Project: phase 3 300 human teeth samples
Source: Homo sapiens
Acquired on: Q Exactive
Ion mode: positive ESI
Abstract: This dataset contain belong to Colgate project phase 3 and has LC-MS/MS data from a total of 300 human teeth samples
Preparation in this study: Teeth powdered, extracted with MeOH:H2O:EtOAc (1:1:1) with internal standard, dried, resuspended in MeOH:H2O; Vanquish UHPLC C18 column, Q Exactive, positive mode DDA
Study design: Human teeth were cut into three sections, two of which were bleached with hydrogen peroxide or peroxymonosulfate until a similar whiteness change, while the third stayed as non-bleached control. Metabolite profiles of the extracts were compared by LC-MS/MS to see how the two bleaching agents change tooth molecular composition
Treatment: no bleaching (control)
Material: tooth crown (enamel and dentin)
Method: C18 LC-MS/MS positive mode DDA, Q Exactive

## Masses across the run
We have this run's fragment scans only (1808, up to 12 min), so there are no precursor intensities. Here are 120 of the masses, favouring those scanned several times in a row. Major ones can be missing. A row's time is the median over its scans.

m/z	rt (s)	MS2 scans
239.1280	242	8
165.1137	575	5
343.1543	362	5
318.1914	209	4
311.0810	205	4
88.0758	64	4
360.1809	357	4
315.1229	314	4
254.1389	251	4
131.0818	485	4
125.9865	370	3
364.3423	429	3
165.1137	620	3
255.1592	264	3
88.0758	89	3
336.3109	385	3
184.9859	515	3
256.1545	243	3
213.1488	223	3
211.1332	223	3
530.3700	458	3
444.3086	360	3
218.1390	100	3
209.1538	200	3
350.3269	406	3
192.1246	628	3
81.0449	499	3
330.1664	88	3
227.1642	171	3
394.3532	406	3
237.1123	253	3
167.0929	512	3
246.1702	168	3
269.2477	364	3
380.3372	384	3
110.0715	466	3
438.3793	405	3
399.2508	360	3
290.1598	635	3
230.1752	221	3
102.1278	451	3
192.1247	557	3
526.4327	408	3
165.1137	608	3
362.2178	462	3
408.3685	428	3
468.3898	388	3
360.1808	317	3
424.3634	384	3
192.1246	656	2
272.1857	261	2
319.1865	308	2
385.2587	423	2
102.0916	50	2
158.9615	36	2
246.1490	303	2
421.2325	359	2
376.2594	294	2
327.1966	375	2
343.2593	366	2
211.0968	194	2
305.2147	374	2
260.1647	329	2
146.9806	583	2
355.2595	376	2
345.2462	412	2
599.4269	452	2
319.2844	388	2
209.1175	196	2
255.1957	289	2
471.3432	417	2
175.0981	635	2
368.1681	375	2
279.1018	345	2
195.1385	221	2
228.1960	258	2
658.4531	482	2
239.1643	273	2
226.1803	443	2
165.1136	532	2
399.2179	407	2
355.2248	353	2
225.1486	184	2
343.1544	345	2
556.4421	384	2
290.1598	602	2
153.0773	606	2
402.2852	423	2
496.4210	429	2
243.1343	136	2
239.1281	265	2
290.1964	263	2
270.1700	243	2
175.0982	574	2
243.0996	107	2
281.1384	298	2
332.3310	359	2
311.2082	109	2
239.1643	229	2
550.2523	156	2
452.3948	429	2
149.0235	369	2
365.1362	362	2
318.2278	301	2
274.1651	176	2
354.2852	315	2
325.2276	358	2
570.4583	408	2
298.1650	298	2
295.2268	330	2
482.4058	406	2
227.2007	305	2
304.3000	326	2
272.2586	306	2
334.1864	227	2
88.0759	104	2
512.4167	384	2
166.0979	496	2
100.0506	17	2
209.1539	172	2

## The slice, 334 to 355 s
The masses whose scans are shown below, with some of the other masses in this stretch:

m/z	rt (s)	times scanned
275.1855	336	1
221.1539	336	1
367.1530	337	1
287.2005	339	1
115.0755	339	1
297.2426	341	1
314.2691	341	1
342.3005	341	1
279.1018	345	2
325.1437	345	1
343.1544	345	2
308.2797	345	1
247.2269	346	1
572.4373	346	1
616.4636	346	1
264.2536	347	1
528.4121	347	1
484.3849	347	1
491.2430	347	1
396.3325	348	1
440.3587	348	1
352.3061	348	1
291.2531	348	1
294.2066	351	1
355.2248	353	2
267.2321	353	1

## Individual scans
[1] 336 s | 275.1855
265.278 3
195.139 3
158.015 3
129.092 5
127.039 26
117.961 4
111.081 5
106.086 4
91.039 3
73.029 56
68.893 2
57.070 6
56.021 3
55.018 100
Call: Ion formula probably C14H27O5+. Another ion of the same compound would help confirm this.
Assigned peaks:
- m/z 55.018 C3H3O+
- m/z 57.070 C4H9+
- m/z 73.029 C3H5O2+
- m/z 111.081 C7H11O+
- m/z 127.039 C6H7O3+
- m/z 129.092 C7H13O2+

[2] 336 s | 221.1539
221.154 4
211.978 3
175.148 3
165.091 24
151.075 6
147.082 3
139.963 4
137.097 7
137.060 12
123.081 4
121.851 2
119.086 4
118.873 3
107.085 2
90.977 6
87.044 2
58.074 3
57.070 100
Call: [M+H]+ of C14H20O2, probably 2,6-Di-tert-butyl-1,4-benzoquinone, CC(C)(C)C1=CC(=O)C=C(C(C)(C)C)C1=O. Class: Prenol lipids.
Assigned peaks:
- m/z 57.070 C4H9+ from *C(C)(C)C
- m/z 119.086 C9H11+
- m/z 137.060 C8H9O2+ loss of C6H12
- m/z 137.097 C9H13O+ loss of C5H8O
- m/z 151.075 C9H11O2+ loss of C5H10
- m/z 165.091 C10H13O2+ from *C1=CC(=O)C=C(C(C)(C)C)C1=O
- m/z 221.154 C14H21O2+ (precursor)
Candidates for C14H20O2 [M+H]+, with the chance of each:
- 2,6-Di-tert-butyl-1,4-benzoquinone, CC(C)(C)C1=CC(=O)C=C(C(C)(C)C)C1=O: 0.80
- CC(C)(C)C1=CC(=O)C(C(C)(C)C)=CC1=O: 0.08
- other: 0.12

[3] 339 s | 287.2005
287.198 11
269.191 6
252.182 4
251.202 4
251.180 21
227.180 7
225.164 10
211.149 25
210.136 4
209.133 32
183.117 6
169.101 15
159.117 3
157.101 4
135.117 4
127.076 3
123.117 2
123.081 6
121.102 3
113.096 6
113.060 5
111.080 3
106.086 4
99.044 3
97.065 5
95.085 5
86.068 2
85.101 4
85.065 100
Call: Composition C19H27O2+; not identified further.
Assigned peaks:
- m/z 85.065 C5H9O+
- m/z 95.085 C7H11+
- m/z 97.065 C6H9O+
- m/z 113.060 C6H9O2+
- m/z 113.096 C7H13O+
- m/z 123.081 C8H11O+
- m/z 135.117 C10H15+
- m/z 169.101 C13H13+
- m/z 183.117 C14H15+
- m/z 209.133 C16H17+
- m/z 211.149 C16H19+ loss of C3H8O2
- m/z 225.164 C17H21+ loss of C2H6O2
- m/z 227.180 C17H23+ loss of C2H4O2
- m/z 251.180 C19H23+ loss of 2 H2O
- m/z 269.191 C19H25O+ loss of H2O

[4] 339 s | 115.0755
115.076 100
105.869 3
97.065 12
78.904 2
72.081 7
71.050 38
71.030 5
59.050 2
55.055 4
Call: Ion C6H11O2+, likely [M+H]+ of C6H10O2; structure open.
Assigned peaks:
- m/z 55.055 C4H7+ loss of C2H4O2
- m/z 59.050 C3H7O+ loss of C3H4O
- m/z 71.050 C4H7O+ loss of C2H4O
- m/z 97.065 C6H9O+ loss of H2O
- m/z 115.076 C6H11O2+ (precursor)
Candidates for C6H10O2 [M+H]+, with the chance of each:
- 2,3-hexanedione, CCCC(=O)C(C)=O: 0.19
- Hexane-2,5-dione, CC(=O)CCC(C)=O: 0.08
- ethenyl butanoate, C=COC(=O)CCC: 0.05
- other: 0.68

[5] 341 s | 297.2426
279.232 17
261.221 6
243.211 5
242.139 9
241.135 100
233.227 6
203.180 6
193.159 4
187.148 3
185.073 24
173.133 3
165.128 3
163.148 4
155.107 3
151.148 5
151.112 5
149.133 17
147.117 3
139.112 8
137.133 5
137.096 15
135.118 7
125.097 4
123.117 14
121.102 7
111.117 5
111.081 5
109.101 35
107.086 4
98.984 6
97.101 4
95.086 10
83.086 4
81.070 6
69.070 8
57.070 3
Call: Ion C18H33O3+, likely [M+H]+ of C18H32O3; structure open. Some main peaks are unassigned, so the spectrum may be mixed.

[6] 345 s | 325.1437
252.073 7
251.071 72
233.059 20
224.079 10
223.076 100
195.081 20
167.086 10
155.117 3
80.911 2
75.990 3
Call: Composition C20H21O4+; not identified further.
Assigned peaks:
- m/z 167.086 C13H11+
- m/z 195.081 C14H11O+
- m/z 223.076 C15H11O2+
- m/z 251.071 C16H11O3+ loss of C4H10O

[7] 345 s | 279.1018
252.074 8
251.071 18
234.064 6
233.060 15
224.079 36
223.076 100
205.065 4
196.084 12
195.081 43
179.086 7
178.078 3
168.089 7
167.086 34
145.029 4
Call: Ion C18H15O3+, likely [M+H]+ of C18H14O3; structure open.
Assigned peaks:
- m/z 167.086 C13H11+
- m/z 179.086 C14H11+
- m/z 195.081 C14H11O+ loss of C4H4O2
- m/z 223.076 C15H11O2+ loss of C3H4O
- m/z 233.060 C16H9O2+ loss of C2H6O
- m/z 251.071 C16H11O3+ loss of C2H4
Candidates for C18H14O3 [M+H]+, with the chance of each:
- 2-ethoxy-3-phenylnaphthalene-1,4-dione, CCOC1=C(c2ccccc2)C(=O)c2ccccc2C1=O: 0.34
- 2-ethoxy-6-phenylnaphthalene-1,4-dione, CCOC1=CC(=O)c2cc(-c3ccccc3)ccc2C1=O: 0.12
- 2-(4-ethoxyphenyl)naphthalene-1,4-dione, CCOc1ccc(C2=CC(=O)c3ccccc3C2=O)cc1: 0.05
- 2-ethoxy-5-phenylnaphthalene-1,4-dione, CCOC1=CC(=O)c2c(cccc2-c2ccccc2)C1=O: 0.03
- other: 0.46

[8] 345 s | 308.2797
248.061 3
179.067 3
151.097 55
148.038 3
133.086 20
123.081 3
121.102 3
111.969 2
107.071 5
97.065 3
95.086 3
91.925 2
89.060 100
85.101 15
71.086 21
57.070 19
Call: Ion C16H38NO4+, likely [M+NH4]+ of C16H34O4; structure open. Class: Organooxygen compounds.
Assigned peaks:
- m/z 57.070 C4H9+
- m/z 71.086 C5H11+
- m/z 85.101 C6H13+
- m/z 107.071 C4H11O3+
- m/z 151.097 C6H15O4+
Candidates for C16H34O4 [M+NH4]+, with the chance of each:
- 2-[2-(2-decoxyethoxy)ethoxy]ethanol, CCCCCCCCCCOCCOCCOCCO: 0.49
- 2-[2-[2-(8-methylnonoxy)ethoxy]ethoxy]ethanol, CC(C)CCCCCCCOCCOCCOCCO: 0.14
- 2-[2-[2-(3-methylnonoxy)ethoxy]ethoxy]ethanol, CCCCCCC(C)CCOCCOCCOCCO: 0.06
- 2-[2-[2-(7-methylnonoxy)ethoxy]ethoxy]ethanol, CCC(C)CCCCCCOCCOCCOCCO: 0.04
- other: 0.27

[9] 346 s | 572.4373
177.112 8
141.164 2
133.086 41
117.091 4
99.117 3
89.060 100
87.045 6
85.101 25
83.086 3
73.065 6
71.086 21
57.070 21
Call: Tentatively CCCCCCCCCCOCCOCCOCCOCCOCCOCCOCCOCCOCCO or a related isomer (C28H58O10, [M+NH4]+). Class: Organooxygen compounds.
Assigned peaks:
- m/z 57.070 C4H9+
- m/z 71.086 C5H11+
- m/z 73.065 C4H9O+
- m/z 85.101 C6H13+
- m/z 87.045 C4H7O2+
- m/z 89.060 C4H9O2+
- m/z 133.086 C6H13O3+
- m/z 177.112 C8H17O4+

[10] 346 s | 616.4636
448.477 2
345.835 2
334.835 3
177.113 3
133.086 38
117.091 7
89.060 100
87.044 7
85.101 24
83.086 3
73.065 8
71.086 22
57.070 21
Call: Ion C30H66NO11+, likely [M+NH4]+ of C30H62O11; structure open. Class: Organooxygen compounds.
Assigned peaks:
- m/z 57.070 C4H9+
- m/z 71.086 C5H11+
- m/z 73.065 C4H9O+
- m/z 85.101 C6H13+
- m/z 87.044 C4H7O2+
- m/z 89.060 C4H9O2+
- m/z 117.091 C6H13O2+
- m/z 133.086 C6H13O3+
Candidates for C30H62O11 [M+NH4]+, with the chance of each:
- CCCCCCCCCCOCCOCCOCCOCCOCCOCCOCCOCCOCCOCCO: 0.46
- other: 0.54

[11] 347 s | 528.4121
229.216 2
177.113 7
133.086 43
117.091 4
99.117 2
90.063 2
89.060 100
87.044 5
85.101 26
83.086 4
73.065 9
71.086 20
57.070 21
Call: [M+NH4]+ of C26H54O9; probably CCCCCCCCCCOCCOCCOCCOCCOCCOCCOCCOCCO or a near isomer. Class: Organooxygen compounds.
Assigned peaks:
- m/z 57.070 C4H9+
- m/z 71.086 C5H11+
- m/z 73.065 C4H9O+
- m/z 83.086 C6H11+
- m/z 85.101 C6H13+
- m/z 87.044 C4H7O2+
- m/z 89.060 C4H9O2+
- m/z 117.091 C6H13O2+
- m/z 133.086 C6H13O3+
- m/z 177.113 C8H17O4+

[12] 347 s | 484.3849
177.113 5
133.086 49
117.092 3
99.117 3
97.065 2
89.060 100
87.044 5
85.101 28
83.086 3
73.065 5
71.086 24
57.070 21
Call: Tentatively CCCCCCCCCCOCCOCCOCCOCCOCCOCCOCCO or a related isomer (C24H50O8, [M+NH4]+). Class: Organooxygen compounds.
Assigned peaks:
- m/z 57.070 C4H9+
- m/z 71.086 C5H11+
- m/z 73.065 C4H9O+
- m/z 85.101 C6H13+
- m/z 87.044 C4H7O2+
- m/z 89.060 C4H9O2+
- m/z 133.086 C6H13O3+
- m/z 177.113 C8H17O4+

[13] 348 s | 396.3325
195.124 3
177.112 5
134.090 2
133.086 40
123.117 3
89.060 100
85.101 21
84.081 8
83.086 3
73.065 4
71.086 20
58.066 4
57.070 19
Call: Tentatively 2-[2-[2-[2-(2-decoxyethoxy)ethoxy]ethoxy]ethoxy]ethanol, CCCCCCCCCCOCCOCCOCCOCCOCCO or a related isomer (C20H42O6, [M+NH4]+).
Assigned peaks:
- m/z 57.070 C4H9+
- m/z 71.086 C5H11+
- m/z 85.101 C6H13+
- m/z 89.060 C4H9O2+
- m/z 133.086 C6H13O3+
- m/z 177.112 C8H17O4+

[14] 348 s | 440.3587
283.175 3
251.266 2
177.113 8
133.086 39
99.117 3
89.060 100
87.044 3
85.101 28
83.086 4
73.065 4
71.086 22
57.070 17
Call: Tentatively CCCCCCCCCCOCCOCCOCCOCCOCCOCCO or a related isomer (C22H46O7, [M+NH4]+). Class: Organooxygen compounds.
Assigned peaks:
- m/z 57.070 C4H9+
- m/z 71.086 C5H11+
- m/z 73.065 C4H9O+
- m/z 85.101 C6H13+
- m/z 89.060 C4H9O2+
- m/z 133.086 C6H13O3+
- m/z 177.113 C8H17O4+

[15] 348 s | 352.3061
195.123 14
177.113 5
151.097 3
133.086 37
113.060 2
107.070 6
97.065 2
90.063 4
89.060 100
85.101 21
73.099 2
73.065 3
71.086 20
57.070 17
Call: Tentatively 2-[2-[2-(2-decoxyethoxy)ethoxy]ethoxy]ethanol, CCCCCCCCCCOCCOCCOCCOCCO or a related isomer (C18H38O5, [M+NH4]+).
Assigned peaks:
- m/z 57.070 C4H9+
- m/z 71.086 C5H11+
- m/z 85.101 C6H13+
- m/z 107.070 C4H11O3+
- m/z 195.123 C8H19O5+

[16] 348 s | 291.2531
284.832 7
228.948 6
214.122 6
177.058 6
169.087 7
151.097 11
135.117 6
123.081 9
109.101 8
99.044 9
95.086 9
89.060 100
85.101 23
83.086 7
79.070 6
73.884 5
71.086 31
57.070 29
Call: Elutes with scan 8, and the two masses fit one molecule, C16H34O4, as [M+NH4]+ there and [M+H]+ here. Tentatively 2-[2-(2-decoxyethoxy)ethoxy]ethanol, CCCCCCCCCCOCCOCCOCCO or a related isomer (C16H34O4, [M+H]+). Class: Organooxygen compounds.
Assigned peaks:
- m/z 57.070 C4H9+
- m/z 71.086 C5H11+
- m/z 83.086 C6H11+
- m/z 85.101 C6H13+
- m/z 95.086 C7H11+
- m/z 99.044 C5H7O2+
- m/z 109.101 C8H13+
- m/z 123.081 C8H11O+
- m/z 135.117 C10H15+
- m/z 151.097 C6H15O4+
Candidates for C16H34O4 [M+H]+, with the chance of each:
- 2-[2-(2-decoxyethoxy)ethoxy]ethanol, CCCCCCCCCCOCCOCCOCCO: 0.43
- other: 0.57

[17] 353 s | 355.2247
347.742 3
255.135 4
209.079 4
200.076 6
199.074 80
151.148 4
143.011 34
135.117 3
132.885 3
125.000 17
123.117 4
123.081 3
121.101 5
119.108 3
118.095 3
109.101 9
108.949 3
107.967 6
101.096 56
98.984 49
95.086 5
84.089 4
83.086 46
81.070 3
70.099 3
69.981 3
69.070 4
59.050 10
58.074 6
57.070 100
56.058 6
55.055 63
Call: Ion C16H36O6P+, likely [M+H]+ of C16H35O6P; structure open.
Assigned peaks:
- m/z 55.055 C4H7+
- m/z 57.070 C4H9+
- m/z 59.050 C3H7O+
- m/z 69.070 C5H9+
- m/z 83.086 C6H11+
- m/z 95.086 C7H11+
- m/z 98.984 H4O4P+
- m/z 101.096 C6H13O+
- m/z 109.101 C8H13+
- m/z 121.101 C9H13+
- m/z 123.117 C9H15+
- m/z 125.000 C2H6O4P+
- m/z 143.011 C2H8O5P+
- m/z 199.074 C6H16O5P+
Candidates for C16H35O6P [M+H]+, with the chance of each:
- CCCCOCCOP(=O)(OCCCC)OCCOCCCC (in silico): 0.21
- other: 0.79

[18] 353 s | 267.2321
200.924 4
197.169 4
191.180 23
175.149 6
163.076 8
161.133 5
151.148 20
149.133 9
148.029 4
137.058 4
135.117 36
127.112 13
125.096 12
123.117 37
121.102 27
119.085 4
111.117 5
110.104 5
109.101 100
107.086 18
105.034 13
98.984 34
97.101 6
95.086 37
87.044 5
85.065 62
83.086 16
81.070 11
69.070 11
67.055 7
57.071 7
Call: Ion C17H31O2+, likely [M+H]+ of C17H30O2; structure open.
Assigned peaks:
- m/z 57.071 C4H9+
- m/z 67.055 C5H7+
- m/z 69.070 C5H9+
- m/z 81.070 C6H9+
- m/z 83.086 C6H11+
- m/z 85.065 C5H9O+
- m/z 87.044 C4H7O2+
- m/z 95.086 C7H11+
- m/z 97.101 C7H13+
- m/z 107.086 C8H11+
- m/z 109.101 C8H13+
- m/z 111.117 C8H15+
- m/z 119.085 C9H11+
- m/z 121.102 C9H13+
- m/z 123.117 C9H15+
- m/z 125.096 C8H13O+
- m/z 127.112 C8H15O+
- m/z 135.117 C10H15+
- m/z 149.133 C11H17+
- m/z 151.148 C11H19+
- m/z 191.180 C14H23+ loss of C3H8O2

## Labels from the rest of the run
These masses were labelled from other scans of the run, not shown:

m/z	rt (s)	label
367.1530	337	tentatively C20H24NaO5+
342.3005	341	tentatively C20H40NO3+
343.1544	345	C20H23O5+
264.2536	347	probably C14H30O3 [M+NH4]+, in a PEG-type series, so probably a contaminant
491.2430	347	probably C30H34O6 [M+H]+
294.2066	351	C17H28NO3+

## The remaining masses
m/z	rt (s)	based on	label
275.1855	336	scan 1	tentatively C14H27O5+
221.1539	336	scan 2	likely 2,6-Di-tert-butyl-1,4-benzoquinone, C14H20O2 [M+H]+, usually a lab contaminant
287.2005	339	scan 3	C19H27O2+
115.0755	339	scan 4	probably C6H10O2 [M+H]+
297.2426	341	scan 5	probably C18H32O3 [M+H]+ (the spectrum may be mixed)
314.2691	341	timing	probably [M+NH4]+ of the molecule that gives 297.2426 (C18H32O3)
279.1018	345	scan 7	probably C18H14O3 [M+H]+
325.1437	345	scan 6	C20H21O4+
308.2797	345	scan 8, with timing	probably [M+NH4]+ of the molecule that gives 291.2531 (tentatively 2-[2-(2-decoxyethoxy)ethoxy]ethanol or an isomer), usually a lab contaminant
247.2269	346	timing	probably [M+H]+ of the molecule that gives 264.2536 (C14H30O3), in a PEG-type series, so probably a contaminant
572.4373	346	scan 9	tentatively CCCCCCCCCCOCCOCCOCCOCCOCCOCCOCCOCCOCCO or an isomer, C28H58O10 [M+NH4]+, usually a lab contaminant
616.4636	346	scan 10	probably C30H62O11 [M+NH4]+, in a PEG-type series, so probably a contaminant
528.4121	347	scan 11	likely CCCCCCCCCCOCCOCCOCCOCCOCCOCCOCCOCCO or an isomer, C26H54O9 [M+NH4]+, usually a lab contaminant
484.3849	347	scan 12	tentatively CCCCCCCCCCOCCOCCOCCOCCOCCOCCOCCO or an isomer, C24H50O8 [M+NH4]+, usually a lab contaminant
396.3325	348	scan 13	tentatively 2-[2-[2-[2-(2-decoxyethoxy)ethoxy]ethoxy]ethoxy]ethanol or an isomer, C20H42O6 [M+NH4]+, usually a lab contaminant
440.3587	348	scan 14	tentatively CCCCCCCCCCOCCOCCOCCOCCOCCOCCO or an isomer, C22H46O7 [M+NH4]+, usually a lab contaminant
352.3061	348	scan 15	tentatively 2-[2-[2-(2-decoxyethoxy)ethoxy]ethoxy]ethanol or an isomer, C18H38O5 [M+NH4]+, usually a lab contaminant
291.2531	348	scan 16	tentatively 2-[2-(2-decoxyethoxy)ethoxy]ethanol or an isomer, C16H34O4 [M+H]+, usually a lab contaminant
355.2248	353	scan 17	probably C16H35O6P [M+H]+
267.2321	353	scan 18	probably C17H30O2 [M+H]+

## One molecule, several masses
- At 341 s, 2 masses probably come from one molecule, C18H32O3: 297.2426 [M+H]+ and 314.2691 [M+NH4]+.
- At 347 s, 2 masses probably come from one molecule, C14H30O3, in a PEG-type series, so probably a contaminant: 264.2536 [M+NH4]+ and 247.2269 [M+H]+.
- At 348 s, 2 masses probably come from one molecule, tentatively 2-[2-(2-decoxyethoxy)ethoxy]ethanol or an isomer (C16H34O4), usually a lab contaminant: 291.2531 [M+H]+ and 308.2797 [M+NH4]+.